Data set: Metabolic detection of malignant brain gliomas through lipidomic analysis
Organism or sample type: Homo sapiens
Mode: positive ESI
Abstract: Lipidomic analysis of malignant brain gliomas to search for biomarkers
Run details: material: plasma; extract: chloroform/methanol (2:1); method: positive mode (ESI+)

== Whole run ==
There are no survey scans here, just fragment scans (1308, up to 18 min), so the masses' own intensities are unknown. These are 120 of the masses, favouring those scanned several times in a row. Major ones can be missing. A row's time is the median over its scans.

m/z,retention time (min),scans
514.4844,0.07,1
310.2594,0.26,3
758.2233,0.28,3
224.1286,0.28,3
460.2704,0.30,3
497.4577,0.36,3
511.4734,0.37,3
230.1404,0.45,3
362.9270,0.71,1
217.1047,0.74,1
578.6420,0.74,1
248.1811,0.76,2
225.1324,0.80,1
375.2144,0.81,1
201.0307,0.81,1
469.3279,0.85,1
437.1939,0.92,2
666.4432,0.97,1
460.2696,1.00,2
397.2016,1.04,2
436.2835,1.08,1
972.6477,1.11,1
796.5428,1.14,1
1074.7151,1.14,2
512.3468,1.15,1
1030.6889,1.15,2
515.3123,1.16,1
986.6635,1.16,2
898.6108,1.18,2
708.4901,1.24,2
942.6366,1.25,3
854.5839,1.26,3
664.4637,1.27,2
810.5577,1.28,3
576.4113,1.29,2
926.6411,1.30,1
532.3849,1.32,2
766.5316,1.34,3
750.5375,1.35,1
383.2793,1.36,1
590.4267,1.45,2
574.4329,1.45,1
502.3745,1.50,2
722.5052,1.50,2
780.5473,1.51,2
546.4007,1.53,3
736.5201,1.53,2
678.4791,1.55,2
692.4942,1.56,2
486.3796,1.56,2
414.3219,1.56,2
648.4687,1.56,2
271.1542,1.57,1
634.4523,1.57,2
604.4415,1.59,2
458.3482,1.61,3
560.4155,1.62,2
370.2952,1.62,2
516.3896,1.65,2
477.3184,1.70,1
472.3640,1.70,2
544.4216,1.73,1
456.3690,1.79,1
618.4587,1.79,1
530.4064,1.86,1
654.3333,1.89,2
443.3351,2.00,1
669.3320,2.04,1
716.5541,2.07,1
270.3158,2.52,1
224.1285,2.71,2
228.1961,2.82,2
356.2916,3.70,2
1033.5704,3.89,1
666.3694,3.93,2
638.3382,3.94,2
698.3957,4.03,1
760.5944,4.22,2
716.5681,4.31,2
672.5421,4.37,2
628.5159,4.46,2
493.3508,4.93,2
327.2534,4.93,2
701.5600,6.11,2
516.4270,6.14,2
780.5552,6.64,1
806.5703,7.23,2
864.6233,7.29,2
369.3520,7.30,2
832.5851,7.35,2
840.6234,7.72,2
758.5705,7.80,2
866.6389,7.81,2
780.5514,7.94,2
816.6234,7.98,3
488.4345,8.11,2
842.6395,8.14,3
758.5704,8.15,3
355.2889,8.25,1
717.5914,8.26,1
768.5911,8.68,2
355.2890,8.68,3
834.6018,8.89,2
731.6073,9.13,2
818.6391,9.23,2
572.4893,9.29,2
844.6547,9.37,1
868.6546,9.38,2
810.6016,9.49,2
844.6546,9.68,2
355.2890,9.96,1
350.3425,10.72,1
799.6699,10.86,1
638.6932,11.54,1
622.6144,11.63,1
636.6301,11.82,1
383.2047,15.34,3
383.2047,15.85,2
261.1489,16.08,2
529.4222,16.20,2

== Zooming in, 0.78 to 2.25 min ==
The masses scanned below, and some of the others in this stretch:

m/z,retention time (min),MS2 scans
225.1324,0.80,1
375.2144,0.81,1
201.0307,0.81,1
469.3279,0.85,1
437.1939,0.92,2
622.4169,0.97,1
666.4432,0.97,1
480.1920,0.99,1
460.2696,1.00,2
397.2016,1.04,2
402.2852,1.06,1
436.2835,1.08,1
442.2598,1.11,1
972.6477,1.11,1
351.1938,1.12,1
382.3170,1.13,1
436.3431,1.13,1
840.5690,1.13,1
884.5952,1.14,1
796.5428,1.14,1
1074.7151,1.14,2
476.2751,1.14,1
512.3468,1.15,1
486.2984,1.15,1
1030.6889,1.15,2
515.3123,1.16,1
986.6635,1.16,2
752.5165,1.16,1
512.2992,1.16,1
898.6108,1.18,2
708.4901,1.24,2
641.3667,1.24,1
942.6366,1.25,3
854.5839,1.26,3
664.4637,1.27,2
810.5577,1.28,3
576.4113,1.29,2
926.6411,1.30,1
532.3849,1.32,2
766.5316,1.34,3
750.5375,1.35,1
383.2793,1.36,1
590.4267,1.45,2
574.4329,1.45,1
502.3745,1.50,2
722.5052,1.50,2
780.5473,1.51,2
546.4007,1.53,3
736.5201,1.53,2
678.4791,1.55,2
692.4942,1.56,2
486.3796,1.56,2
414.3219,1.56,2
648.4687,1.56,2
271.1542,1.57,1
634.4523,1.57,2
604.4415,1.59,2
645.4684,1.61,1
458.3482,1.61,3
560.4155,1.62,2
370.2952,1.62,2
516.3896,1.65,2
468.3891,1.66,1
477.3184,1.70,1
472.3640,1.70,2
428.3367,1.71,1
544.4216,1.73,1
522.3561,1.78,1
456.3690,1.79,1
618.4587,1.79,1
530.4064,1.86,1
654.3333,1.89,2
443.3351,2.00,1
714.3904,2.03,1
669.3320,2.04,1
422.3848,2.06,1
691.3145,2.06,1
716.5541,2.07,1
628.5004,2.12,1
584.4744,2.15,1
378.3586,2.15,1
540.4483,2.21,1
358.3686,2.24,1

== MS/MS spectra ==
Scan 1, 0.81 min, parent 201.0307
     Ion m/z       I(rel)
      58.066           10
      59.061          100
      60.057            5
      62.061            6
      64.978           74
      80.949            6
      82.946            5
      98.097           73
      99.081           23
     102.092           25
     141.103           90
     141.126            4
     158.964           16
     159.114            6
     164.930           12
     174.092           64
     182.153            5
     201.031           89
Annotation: Formula: undetermined. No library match.

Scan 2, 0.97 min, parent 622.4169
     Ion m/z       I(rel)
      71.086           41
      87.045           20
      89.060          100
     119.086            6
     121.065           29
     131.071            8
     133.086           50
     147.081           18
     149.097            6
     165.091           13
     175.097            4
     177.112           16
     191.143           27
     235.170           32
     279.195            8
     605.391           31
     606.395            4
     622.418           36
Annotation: C31H60NO11+; most likely C31H56O11 as [M+NH4]+. No structure assigned.
Structure candidates for C31H56O11 [M+NH4]+, most likely first: CCC(C)(C)c1ccc(OCCOCCOCCOCCOCCOCCOCCOCCOCCOCCO)cc1 (in silico), p=0.15; other, p=0.85
Peak assignments: 622.418 = C31H60NO11+ precursor; 605.391 = C31H57O11+; 235.170 = C15H23O2+; 191.143 = C13H19O+; 177.112 = C8H17O4+; 175.097 = C8H15O4+; 165.091 = C10H13O2+; 149.097 = C10H13O+; 147.081 = C10H11O+; 133.086 = C6H13O3+; 131.071 = C6H11O3+; 121.065 = C8H9O+; 119.086 = C9H11+; 89.060 = C4H9O2+; 87.045 = C4H7O2+; 71.086 = C5H11+

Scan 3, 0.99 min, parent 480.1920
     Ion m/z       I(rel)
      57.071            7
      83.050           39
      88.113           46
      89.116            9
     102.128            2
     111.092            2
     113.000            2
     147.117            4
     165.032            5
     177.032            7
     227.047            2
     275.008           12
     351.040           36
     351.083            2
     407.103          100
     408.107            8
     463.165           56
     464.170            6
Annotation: Best ion formula, uncertain: C20H36NO8P2+.
Peak assignments: 463.165 = C20H33O8P2+; 407.103 = C16H25O8P2+; 351.040 = C12H17O8P2+; 177.032 = C6H10O4P+; 165.032 = C5H10O4P+; 147.117 = C11H15+; 83.050 = C5H7O+; 57.071 = C4H9+

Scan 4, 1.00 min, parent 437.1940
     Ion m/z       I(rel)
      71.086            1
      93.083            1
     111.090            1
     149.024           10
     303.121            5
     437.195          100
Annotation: Best ion formula, uncertain: C24H30NaO6+.
Structure candidates for C24H30O6 [M+Na]+, most likely first: Dimethyldibenzylidene sorbitol, Cc1ccc(C2OC3COC(c4ccc(C)c(C)c4)OC3C(C(O)CO)O2)cc1C, p=0.37; CCc1ccc(C2OC3COC(c4ccc(CC)cc4)OC3C(C(O)CO)O2)cc1, p=0.11; other, p=0.52
Peak assignments: 437.195 = C24H30NaO6+ precursor; 149.024 = C8H5O3+; 71.086 = C5H11+

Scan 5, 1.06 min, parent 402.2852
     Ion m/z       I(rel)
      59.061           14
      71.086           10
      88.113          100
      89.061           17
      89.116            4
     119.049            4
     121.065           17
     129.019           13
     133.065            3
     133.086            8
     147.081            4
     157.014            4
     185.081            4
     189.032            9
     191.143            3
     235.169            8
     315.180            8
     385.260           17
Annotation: Best ion formula, uncertain: C21H40NO6+.
Peak assignments: 385.260 = C21H37O6+; 129.019 = C5H5O4+; 121.065 = C8H9O+; 71.086 = C5H11+

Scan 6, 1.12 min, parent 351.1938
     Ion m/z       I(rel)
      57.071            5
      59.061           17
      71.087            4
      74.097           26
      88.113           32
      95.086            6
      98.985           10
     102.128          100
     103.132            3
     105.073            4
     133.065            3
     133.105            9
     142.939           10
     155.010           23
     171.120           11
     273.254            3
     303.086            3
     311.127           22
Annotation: Best ion formula, uncertain: C16H32O6P+. This scan alone may not settle the call. Much of the strong signal is not assigned to this ion.

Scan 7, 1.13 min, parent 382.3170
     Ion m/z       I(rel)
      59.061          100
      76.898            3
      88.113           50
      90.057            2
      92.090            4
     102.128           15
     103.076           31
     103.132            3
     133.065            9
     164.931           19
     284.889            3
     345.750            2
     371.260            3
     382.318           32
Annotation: Small ions: 103.076 C5H11O2+, 102.128 C6H16N+, 88.113 C5H14N+, 59.061 C2H7N2+. Formula: undetermined. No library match.

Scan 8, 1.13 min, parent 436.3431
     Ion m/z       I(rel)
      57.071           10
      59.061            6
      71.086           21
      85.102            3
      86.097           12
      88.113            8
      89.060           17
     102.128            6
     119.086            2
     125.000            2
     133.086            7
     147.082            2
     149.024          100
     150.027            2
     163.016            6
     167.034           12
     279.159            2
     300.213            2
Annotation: C26H46NO4+; most likely C26H42O4 as [M+NH4]+. No structure assigned.
Structure candidates for C26H42O4 [M+NH4]+, most likely first: Dinonyl phthalate, CCCCCCCCCOC(=O)c1ccccc1C(=O)OCCCCCCCCC, p=0.11; Octyl decyl phthalate, CCCCCCCCCCOC(=O)c1ccccc1C(=O)OCCCCCCCC, p=0.05; 1-O-heptyl 2-O-undecyl benzene-1,2-dicarboxylate, CCCCCCCCCCCOC(=O)c1ccccc1C(=O)OCCCCCCC, p=0.04; bis(2-ethylheptyl) benzene-1,2-dicarboxylate, CCCCCC(CC)COC(=O)c1ccccc1C(=O)OCC(CC)CCCCC, p=0.03; other, p=0.77
Peak assignments: 167.034 = C8H7O4+; 149.024 = C8H5O3+; 71.086 = C5H11+; 57.071 = C4H9+

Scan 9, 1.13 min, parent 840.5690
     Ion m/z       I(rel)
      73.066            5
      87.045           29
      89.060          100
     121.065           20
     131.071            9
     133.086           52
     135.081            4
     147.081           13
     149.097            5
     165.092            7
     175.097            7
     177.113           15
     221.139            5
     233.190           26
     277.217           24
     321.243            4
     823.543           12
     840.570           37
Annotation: C42H82NO15+; most likely C42H78O15 as [M+NH4]+. No structure assigned.
Peak assignments: 840.570 = C42H82NO15+ precursor; 823.543 = C42H79O15+; 321.243 = C20H33O3+; 277.217 = C18H29O2+; 233.190 = C16H25O+; 221.139 = C10H21O5+; 177.113 = C8H17O4+; 175.097 = C8H15O4+; 165.092 = C10H13O2+; 149.097 = C10H13O+; 147.081 = C10H11O+; 135.081 = C9H11O+; 133.086 = C6H13O3+; 131.071 = C6H11O3+; 121.065 = C8H9O+; 89.060 = C4H9O2+; 87.045 = C4H7O2+; 73.066 = C4H9O+

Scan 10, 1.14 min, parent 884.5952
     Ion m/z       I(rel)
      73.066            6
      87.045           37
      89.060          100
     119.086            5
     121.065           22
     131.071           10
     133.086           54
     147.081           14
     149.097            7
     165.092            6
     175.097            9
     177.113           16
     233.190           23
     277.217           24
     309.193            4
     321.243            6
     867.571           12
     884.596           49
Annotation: [M+NH4]+ of C44H82O16; best candidate, uncertain: CC(C)(C)CC(C)(C)c1ccc(OCCOCCOCCOCCOCCOCCOCCOCCOCCOCCOCCOCCOCCOCCOCCO)cc1.
Structure candidates for C44H82O16 [M+NH4]+, most likely first: CC(C)(C)CC(C)(C)c1ccc(OCCOCCOCCOCCOCCOCCOCCOCCOCCOCCOCCOCCOCCOCCOCCO)cc1, p=0.56; other, p=0.44
Peak assignments: 884.596 = C44H86NO16+ precursor; 867.571 = C44H83O16+; 321.243 = C20H33O3+; 309.193 = C14H29O7+; 277.217 = C18H29O2+; 233.190 = C16H25O+; 177.113 = C8H17O4+; 175.097 = C8H15O4+; 165.092 = C10H13O2+; 149.097 = C10H13O+; 147.081 = C10H11O+; 133.086 = C6H13O3+; 131.071 = C6H11O3+; 121.065 = C8H9O+; 119.086 = C9H11+; 89.060 = C4H9O2+; 87.045 = C4H7O2+; 73.066 = C4H9O+

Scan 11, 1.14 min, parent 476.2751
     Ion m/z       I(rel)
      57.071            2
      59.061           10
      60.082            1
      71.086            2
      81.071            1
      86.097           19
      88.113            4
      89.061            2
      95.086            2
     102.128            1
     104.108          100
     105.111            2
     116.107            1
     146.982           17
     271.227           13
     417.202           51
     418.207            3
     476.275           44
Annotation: A weak lead: LPC 13:0, C21H44NO7P, [M+Na]+.
Peak assignments: 476.275 = C21H44NNaO7P+ precursor; 417.202 = C18H35NaO7P+; 146.982 = C2H5NaO4P+; 104.108 = C5H14NO+; 86.097 = C5H12N+

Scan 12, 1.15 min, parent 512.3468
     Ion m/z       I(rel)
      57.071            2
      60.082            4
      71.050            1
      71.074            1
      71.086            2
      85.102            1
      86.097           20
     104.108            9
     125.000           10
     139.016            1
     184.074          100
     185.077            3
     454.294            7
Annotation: Small ions: 104.108 C5H14NO+, 86.097 C5H12N+. Formula: undetermined. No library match.

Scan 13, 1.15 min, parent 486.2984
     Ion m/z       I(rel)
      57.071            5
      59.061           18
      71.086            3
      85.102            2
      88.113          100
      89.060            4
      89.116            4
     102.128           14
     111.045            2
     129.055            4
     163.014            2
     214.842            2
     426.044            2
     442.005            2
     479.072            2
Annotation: Small ions: 102.128 C6H16N+, 88.113 C5H14N+, 59.061 C2H7N2+. Formula: undetermined. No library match.

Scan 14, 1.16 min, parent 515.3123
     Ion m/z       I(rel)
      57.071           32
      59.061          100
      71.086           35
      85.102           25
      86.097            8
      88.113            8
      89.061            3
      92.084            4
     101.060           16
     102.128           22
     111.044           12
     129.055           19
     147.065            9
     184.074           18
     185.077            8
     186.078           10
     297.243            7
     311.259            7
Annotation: Small ions: 129.055 C6H9O3+, 102.128 C6H16N+, 101.060 C5H9O2+, 88.113 C5H14N+, 86.097 C5H12N+, 85.102 C6H13+, 71.086 C5H11+, 59.061 C2H7N2+. Formula: undetermined. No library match.

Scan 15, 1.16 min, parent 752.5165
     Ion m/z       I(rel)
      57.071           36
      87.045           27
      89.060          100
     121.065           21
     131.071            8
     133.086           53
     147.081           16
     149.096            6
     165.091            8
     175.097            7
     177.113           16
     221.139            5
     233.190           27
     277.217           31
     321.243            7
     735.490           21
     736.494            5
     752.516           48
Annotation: [M+NH4]+ of C38H70O13, probably CC(C)(C)CC(C)(C)c1ccc(OCCOCCOCCOCCOCCOCCOCCOCCOCCOCCOCCOCCO)cc1.
Structure candidates for C38H70O13 [M+NH4]+, most likely first: CC(C)(C)CC(C)(C)c1ccc(OCCOCCOCCOCCOCCOCCOCCOCCOCCOCCOCCOCCO)cc1, p=0.74; CCCCCCCCc1ccc(OCCOCCOCCOCCOCCOCCOCCOCCOCCOCCOCCOCCO)cc1, p=0.04; other, p=0.22
Peak assignments: 752.516 = C38H74NO13+ precursor; 321.243 = C20H33O3+ from *CCOCCOCCOc1ccc(C(C)(C)CC(C)(C)C)cc1; 277.217 = C18H29O2+ from *CCOCCOc1ccc(C(C)(C)CC(C)(C)C)cc1; 233.190 = C16H25O+ from *CCOc1ccc(C(C)(C)CC(C)(C)C)cc1; 221.139 = C10H21O5+ from *CCOCCOCCOCCOCCO; 177.113 = C8H17O4+ from *CCOCCOCCOCCO; 175.097 = C8H15O4+; 165.091 = C10H13O2+; 149.096 = C10H13O+; 147.081 = C10H11O+; 133.086 = C6H13O3+ from *CCOCCOCCO; 131.071 = C6H11O3+; 121.065 = C8H9O+; 89.060 = C4H9O2+ from *CCOCCO; 87.045 = C4H7O2+; 57.071 = C4H9+ from *C(C)(C)C

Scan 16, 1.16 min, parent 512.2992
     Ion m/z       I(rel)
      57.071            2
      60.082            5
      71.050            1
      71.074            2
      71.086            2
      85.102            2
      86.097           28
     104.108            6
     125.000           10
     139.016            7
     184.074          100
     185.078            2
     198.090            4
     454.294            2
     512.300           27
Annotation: A weak lead: PC 15:0;O, C23H46NO9P, [M+H]+.
Peak assignments: 512.300 = C23H47NO9P+ precursor; 198.090 = C6H17NO4P+; 184.074 = C5H15NO4P+; 139.016 = C3H8O4P+; 125.000 = C2H6O4P+; 104.108 = C5H14NO+; 86.097 = C5H12N+; 60.082 = C3H10N+

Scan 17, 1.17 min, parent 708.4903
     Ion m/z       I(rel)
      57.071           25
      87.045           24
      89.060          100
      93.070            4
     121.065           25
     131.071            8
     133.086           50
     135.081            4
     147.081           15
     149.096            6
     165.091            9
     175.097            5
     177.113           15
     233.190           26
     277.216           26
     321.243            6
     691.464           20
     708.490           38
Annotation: [M+NH4]+ of C36H66O12; best candidate, uncertain: Octoxynol-11, CC(C)(C)CC(C)(C)c1ccc(OCCOCCOCCOCCOCCOCCOCCOCCOCCOCCOCCO)cc1.
Structure candidates for C36H66O12 [M+NH4]+, most likely first: Octoxynol-11, CC(C)(C)CC(C)(C)c1ccc(OCCOCCOCCOCCOCCOCCOCCOCCOCCOCCOCCO)cc1, p=0.58; CCCCCCCCc1ccc(OCCOCCOCCOCCOCCOCCOCCOCCOCCOCCOCCO)cc1, p=0.08; other, p=0.34
Peak assignments: 708.490 = C36H70NO12+ precursor; 691.464 = C36H67O12+; 177.113 = C8H17O4+; 175.097 = C8H15O4+; 165.091 = C10H13O2+; 149.096 = C10H13O+; 147.081 = C10H11O+; 133.086 = C6H13O3+; 131.071 = C6H11O3+; 121.065 = C8H9O+; 93.070 = C7H9+; 89.060 = C4H9O2+; 87.045 = C4H7O2+; 57.071 = C4H9+

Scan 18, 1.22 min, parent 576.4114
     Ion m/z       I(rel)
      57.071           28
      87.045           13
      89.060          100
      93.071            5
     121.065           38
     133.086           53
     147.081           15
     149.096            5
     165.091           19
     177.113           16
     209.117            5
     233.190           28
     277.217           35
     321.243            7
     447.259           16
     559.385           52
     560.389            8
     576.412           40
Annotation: [M+NH4]+ of C30H54O9; best candidate, uncertain: Anapoe-X-114, CC(C)(C)CC(C)(C)c1ccc(OCCOCCOCCOCCOCCOCCOCCOCCO)cc1.
Structure candidates for C30H54O9 [M+NH4]+, most likely first: Anapoe-X-114, CC(C)(C)CC(C)(C)c1ccc(OCCOCCOCCOCCOCCOCCOCCOCCO)cc1, p=0.54; CCCCCCCCc1ccc(OCCOCCOCCOCCOCCOCCOCCOCCO)cc1, p=0.11; other, p=0.35
Peak assignments: 576.412 = C30H58NO9+ precursor; 559.385 = C30H55O9+; 277.217 = C18H29O2+; 233.190 = C16H25O+; 209.117 = C12H17O3+; 177.113 = C8H17O4+; 165.091 = C10H13O2+; 149.096 = C10H13O+; 147.081 = C10H11O+; 133.086 = C6H13O3+; 121.065 = C8H9O+; 93.071 = C7H9+; 89.060 = C4H9O2+; 87.045 = C4H7O2+; 57.071 = C4H9+

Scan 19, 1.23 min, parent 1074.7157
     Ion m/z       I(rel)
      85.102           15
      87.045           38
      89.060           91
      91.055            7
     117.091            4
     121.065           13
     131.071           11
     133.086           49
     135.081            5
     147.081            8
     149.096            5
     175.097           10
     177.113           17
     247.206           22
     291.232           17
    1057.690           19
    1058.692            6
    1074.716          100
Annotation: Small ions: 133.086 C6H13O3+, 131.071 C6H11O3+, 121.065 C8H9O+, 91.055 C7H7+, 89.060 C4H9O2+, 87.045 C4H7O2+, 85.102 C6H13+. Commonly read as 133.086 (polyethylene glycol unit), 89.060 (polyethylene glycol unit), though other structures fit. Formula: undetermined. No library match.

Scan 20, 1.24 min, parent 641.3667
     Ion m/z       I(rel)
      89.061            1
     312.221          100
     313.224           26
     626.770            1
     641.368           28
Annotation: The ion is C32H58KO10+. Another ion of the same compound would help confirm this.

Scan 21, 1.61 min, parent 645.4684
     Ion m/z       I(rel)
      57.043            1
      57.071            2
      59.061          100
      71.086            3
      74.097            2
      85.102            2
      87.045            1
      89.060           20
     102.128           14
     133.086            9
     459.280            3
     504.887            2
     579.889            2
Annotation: Small ions: 133.086 C6H13O3+, 102.128 C6H16N+, 89.060 C4H9O2+, 59.061 C2H7N2+. Commonly read as 89.060 (polyethylene glycol unit), though other structures fit. Tentative formulas, best first: C34H65N2O9+ 0.10. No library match.

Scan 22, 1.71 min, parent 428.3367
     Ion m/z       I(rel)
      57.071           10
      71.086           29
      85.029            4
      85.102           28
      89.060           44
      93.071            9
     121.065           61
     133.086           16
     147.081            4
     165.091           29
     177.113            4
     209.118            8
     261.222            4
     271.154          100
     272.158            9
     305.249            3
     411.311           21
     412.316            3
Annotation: C24H46NO5+; most likely C24H42O5 as [M+NH4]+. No structure assigned.
Peak assignments: 411.311 = C24H43O5+; 209.118 = C12H17O3+; 165.091 = C10H13O2+; 147.081 = C10H11O+; 121.065 = C8H9O+; 93.071 = C7H9+; 85.102 = C6H13+; 71.086 = C5H11+; 57.071 = C4H9+

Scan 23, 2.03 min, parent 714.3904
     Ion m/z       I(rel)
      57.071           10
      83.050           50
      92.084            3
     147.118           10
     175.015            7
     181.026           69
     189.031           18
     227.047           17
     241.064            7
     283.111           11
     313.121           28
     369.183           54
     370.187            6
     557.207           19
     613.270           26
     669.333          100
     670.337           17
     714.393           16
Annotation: Small ions: 147.118 C11H15+, 83.050 C5H7O+, 57.071 C4H9+. Formula: undetermined. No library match.

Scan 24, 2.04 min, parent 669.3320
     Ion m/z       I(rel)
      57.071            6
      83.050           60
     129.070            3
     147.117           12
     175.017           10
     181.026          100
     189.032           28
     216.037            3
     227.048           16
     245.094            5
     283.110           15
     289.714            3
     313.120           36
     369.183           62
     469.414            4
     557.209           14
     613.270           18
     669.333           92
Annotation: C34H55O9P2+; most likely C34H54O9P2 as [M+H]+. No structure assigned.
Structure candidates for C34H54O9P2 [M+H]+, most likely first: COP(=O)(OCC1(CO)COP(=O)(Oc2ccc(C(C)(C)C)cc2C(C)(C)C)OC1)Oc1ccc(C(C)(C)C)cc1C(C)(C)C (in silico), p=0.19; other, p=0.81
Peak assignments: 669.333 = C34H55O9P2+ precursor; 613.270 = C30H47O9P2+; 557.209 = C26H39O9P2+; 369.183 = C19H30O5P+; 283.110 = C14H20O4P+; 227.048 = C10H12O4P+; 189.032 = C7H10O4P+; 181.026 = C5H10O5P+; 175.017 = C6H8O4P+; 147.117 = C11H15+; 83.050 = C5H7O+; 57.071 = C4H9+

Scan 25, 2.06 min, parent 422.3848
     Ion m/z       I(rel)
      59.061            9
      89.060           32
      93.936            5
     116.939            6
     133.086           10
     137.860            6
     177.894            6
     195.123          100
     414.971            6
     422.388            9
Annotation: C23H52NO5+; most likely C23H48O5 as [M+NH4]+. No structure assigned.
Structure candidates for C23H48O5 [M+NH4]+, most likely first: 2-[2-[2-(2-pentadecoxyethoxy)ethoxy]ethoxy]ethanol, CCCCCCCCCCCCCCCOCCOCCOCCOCCO, p=0.48; other, p=0.52
Peak assignments: 422.388 = C23H52NO5+ precursor; 195.123 = C8H19O5+

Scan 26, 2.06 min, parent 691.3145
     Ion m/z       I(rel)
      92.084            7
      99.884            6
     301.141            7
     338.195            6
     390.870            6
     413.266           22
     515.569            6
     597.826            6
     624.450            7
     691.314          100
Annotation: Comes out with scan 24, and together they fit one molecule, C34H54O9P2, as [M+H]+ there and [M+Na]+ here. That would make the ion C34H54NaO9P2+.

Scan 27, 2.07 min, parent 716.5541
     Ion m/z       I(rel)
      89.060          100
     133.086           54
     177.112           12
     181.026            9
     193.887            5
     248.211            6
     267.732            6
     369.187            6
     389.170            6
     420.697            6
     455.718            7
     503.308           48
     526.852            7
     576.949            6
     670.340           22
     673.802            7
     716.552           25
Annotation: C36H78NO12+; most likely C36H74O12 as [M+NH4]+. No structure assigned. This scan alone may not settle the call.
Structure candidates for C36H74O12 [M+NH4]+, most likely first: CCCCCCCCCCCCCCOCCOCCOCCOCCOCCOCCOCCOCCOCCOCCOCCO, p=0.45; other, p=0.55
Peak assignments: 716.552 = C36H78NO12+ precursor; 503.308 = C22H47O12+; 133.086 = C6H13O3+; 89.060 = C4H9O2+

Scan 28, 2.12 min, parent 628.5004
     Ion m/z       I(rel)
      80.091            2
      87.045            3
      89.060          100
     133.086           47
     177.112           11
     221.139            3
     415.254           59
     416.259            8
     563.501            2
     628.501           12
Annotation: Best ion formula, uncertain: C32H70NO10+.
Structure candidates for C32H66O10 [M+NH4]+, most likely first: CCCCCCCCCCCCCCOCCOCCOCCOCCOCCOCCOCCOCCOCCO, p=0.44; other, p=0.56
Peak assignments: 628.501 = C32H70NO10+ precursor; 415.254 = C18H39O10+; 177.112 = C8H17O4+; 133.086 = C6H13O3+; 89.060 = C4H9O2+

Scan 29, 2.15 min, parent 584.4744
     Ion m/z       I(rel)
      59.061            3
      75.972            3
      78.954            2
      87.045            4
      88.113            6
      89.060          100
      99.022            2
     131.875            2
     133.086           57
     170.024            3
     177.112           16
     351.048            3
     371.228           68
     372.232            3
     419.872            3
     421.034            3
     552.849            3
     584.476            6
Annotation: Tentatively CCCCCCCCCCCCCCOCCOCCOCCOCCOCCOCCOCCOCCO or a related isomer (C30H62O9, [M+NH4]+). Likely class: Organooxygen compounds.
Peak assignments: 584.476 = C30H66NO9+ precursor; 177.112 = C8H17O4+; 133.086 = C6H13O3+; 89.060 = C4H9O2+

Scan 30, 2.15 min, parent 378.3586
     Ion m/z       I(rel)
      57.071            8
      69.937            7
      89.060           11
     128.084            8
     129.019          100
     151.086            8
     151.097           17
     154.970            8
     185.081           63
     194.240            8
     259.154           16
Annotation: Best ion formula, uncertain: C21H48NO4+.

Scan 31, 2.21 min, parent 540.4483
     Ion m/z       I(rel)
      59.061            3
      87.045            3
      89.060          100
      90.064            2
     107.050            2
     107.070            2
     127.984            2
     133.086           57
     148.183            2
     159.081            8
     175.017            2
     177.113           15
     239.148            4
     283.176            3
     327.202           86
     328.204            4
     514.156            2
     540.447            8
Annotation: Tentatively CCCCCCCCCCCCCCOCCOCCOCCOCCOCCOCCOCCO or a related isomer (C28H58O8, [M+NH4]+). Likely class: Organooxygen compounds.
Peak assignments: 540.447 = C28H62NO8+ precursor; 159.081 = C11H11O+

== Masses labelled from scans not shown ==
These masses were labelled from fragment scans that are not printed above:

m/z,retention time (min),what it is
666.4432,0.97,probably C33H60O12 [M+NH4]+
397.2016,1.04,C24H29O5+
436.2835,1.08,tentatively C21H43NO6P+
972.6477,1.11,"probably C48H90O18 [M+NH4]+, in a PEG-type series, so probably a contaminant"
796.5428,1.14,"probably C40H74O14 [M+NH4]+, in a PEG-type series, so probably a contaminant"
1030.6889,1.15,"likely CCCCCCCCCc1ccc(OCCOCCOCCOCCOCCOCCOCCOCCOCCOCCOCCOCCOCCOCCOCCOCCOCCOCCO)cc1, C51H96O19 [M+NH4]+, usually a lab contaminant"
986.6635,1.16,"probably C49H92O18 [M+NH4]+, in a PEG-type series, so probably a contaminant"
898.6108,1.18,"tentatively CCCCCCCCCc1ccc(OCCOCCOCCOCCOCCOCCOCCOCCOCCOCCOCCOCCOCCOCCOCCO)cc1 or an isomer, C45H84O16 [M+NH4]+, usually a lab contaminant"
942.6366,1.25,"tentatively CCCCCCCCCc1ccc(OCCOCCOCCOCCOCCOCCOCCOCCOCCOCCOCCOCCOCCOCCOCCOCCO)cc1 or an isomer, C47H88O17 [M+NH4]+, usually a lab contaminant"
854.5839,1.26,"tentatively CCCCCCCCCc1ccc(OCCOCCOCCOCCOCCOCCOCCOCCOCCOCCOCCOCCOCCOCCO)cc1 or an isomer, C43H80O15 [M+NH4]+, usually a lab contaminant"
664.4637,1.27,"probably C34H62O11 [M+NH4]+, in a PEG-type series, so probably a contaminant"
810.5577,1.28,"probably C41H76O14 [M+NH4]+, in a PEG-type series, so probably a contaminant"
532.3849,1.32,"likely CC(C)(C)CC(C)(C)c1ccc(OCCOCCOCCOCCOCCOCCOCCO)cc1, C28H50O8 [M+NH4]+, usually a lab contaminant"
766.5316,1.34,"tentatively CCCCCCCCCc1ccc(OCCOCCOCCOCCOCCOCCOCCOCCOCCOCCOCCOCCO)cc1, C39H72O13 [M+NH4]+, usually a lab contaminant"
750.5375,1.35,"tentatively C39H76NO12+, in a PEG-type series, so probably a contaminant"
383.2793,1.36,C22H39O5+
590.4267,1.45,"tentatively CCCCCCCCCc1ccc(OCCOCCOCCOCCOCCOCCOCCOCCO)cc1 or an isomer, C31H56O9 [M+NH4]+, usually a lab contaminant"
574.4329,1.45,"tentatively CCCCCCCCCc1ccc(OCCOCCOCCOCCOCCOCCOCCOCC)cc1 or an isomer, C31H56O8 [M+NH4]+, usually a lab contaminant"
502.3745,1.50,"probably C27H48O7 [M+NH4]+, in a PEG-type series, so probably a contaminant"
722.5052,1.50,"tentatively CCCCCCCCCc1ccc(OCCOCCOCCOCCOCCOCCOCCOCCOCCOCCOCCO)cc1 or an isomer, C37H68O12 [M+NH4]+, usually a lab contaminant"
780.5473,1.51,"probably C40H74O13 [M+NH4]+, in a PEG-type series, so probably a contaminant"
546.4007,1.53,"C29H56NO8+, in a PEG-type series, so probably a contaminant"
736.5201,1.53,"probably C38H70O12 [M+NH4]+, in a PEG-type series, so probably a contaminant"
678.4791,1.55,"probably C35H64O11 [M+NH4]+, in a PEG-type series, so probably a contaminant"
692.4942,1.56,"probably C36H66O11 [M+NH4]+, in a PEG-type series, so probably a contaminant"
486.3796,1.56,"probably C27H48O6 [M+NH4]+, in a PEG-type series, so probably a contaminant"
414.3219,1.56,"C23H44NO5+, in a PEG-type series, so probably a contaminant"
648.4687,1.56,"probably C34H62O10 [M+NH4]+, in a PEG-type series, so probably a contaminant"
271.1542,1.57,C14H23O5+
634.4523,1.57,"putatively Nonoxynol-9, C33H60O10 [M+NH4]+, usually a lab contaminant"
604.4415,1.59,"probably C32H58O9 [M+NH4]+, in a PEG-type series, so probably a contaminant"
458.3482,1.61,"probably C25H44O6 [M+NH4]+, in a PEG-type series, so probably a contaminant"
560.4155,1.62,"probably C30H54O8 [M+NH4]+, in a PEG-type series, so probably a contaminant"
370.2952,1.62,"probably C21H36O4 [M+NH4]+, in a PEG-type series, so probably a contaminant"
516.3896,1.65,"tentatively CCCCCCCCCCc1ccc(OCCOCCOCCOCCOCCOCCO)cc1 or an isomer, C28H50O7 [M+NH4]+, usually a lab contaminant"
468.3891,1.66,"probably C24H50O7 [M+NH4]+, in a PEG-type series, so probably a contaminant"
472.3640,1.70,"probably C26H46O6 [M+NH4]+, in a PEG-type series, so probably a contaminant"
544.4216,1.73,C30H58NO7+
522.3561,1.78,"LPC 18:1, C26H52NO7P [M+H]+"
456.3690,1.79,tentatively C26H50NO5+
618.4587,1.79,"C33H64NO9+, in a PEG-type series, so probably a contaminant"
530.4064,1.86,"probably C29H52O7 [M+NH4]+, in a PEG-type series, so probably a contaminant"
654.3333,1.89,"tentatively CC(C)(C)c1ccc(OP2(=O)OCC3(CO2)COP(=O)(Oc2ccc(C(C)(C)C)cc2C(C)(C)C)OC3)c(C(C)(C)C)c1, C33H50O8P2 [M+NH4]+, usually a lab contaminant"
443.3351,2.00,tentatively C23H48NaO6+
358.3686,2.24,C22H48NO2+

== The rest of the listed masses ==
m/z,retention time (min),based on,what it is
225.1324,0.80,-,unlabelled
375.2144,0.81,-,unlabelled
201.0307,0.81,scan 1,unlabelled
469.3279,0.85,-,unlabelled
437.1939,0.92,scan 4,tentatively C24H30NaO6+
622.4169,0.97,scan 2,probably C31H56O11 [M+NH4]+
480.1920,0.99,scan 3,tentatively C20H36NO8P2+
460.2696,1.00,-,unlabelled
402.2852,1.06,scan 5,tentatively C21H40NO6+
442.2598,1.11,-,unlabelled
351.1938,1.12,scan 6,tentatively C16H32O6P+ (the spectrum may be mixed)
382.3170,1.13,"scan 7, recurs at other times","unlabelled (perhaps background, or a peak's tail)"
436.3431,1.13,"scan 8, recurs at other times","probably C26H42O4 [M+NH4]+ (perhaps background, or a peak's tail)"
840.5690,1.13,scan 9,"probably C42H78O15 [M+NH4]+, in a PEG-type series, so probably a contaminant"
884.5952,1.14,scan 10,"tentatively CC(C)(C)CC(C)(C)c1ccc(OCCOCCOCCOCCOCCOCCOCCOCCOCCOCCOCCOCCOCCOCCOCCO)cc1, C44H82O16 [M+NH4]+, usually a lab contaminant"
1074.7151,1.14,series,"likely an ethoxylated polymer, one of a series 44.026 Da apart in neutral mass"
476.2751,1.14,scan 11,"tentatively LPC 13:0, C21H44NO7P [M+Na]+, often an added standard"
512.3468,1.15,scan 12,unlabelled
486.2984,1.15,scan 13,unlabelled
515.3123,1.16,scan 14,unlabelled
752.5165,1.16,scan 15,"likely CC(C)(C)CC(C)(C)c1ccc(OCCOCCOCCOCCOCCOCCOCCOCCOCCOCCOCCOCCO)cc1, C38H70O13 [M+NH4]+, usually a lab contaminant"
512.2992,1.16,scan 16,"tentatively PC 15:0;O, C23H46NO9P [M+H]+"
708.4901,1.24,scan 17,"tentatively Octoxynol-11, C36H66O12 [M+NH4]+, usually a lab contaminant"
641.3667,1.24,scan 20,probably C32H58KO10+
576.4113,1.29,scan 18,"tentatively Anapoe-X-114, C30H54O9 [M+NH4]+, usually a lab contaminant"
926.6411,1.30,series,"likely an ethoxylated polymer, one of a series 44.026 Da apart in neutral mass"
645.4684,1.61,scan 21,unlabelled
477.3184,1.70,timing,"probably [M+Na]+ of the molecule that gives 472.3640 (C26H46O6), in a PEG-type series, so probably a contaminant"
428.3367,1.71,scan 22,"probably C24H42O5 [M+NH4]+, in a PEG-type series, so probably a contaminant"
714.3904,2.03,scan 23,unlabelled
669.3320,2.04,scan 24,probably C34H54O9P2 [M+H]+
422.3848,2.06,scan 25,probably C23H48O5 [M+NH4]+
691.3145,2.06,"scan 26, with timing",probably [M+Na]+ of the molecule that gives 669.3320 (C34H54O9P2)
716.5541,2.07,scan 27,"probably C36H74O12 [M+NH4]+, in a PEG-type series, so probably a contaminant"
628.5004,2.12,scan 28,"tentatively C32H70NO10+, in a PEG-type series, so probably a contaminant"
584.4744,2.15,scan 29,"tentatively CCCCCCCCCCCCCCOCCOCCOCCOCCOCCOCCOCCOCCO or an isomer, C30H62O9 [M+NH4]+, usually a lab contaminant"
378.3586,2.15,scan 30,tentatively C21H48NO4+
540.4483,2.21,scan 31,"tentatively CCCCCCCCCCCCCCOCCOCCOCCOCCOCCOCCOCCO or an isomer, C28H58O8 [M+NH4]+, usually a lab contaminant"

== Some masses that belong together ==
- At 1.70 min, 2 masses probably come from one molecule, C26H46O6, in a PEG-type series, so probably a contaminant: 472.3640 [M+NH4]+ and 477.3184 [M+Na]+.
- At 2.04 min, 2 masses probably come from one molecule, C34H54O9P2: 669.3320 [M+H]+ and 691.3145 [M+Na]+.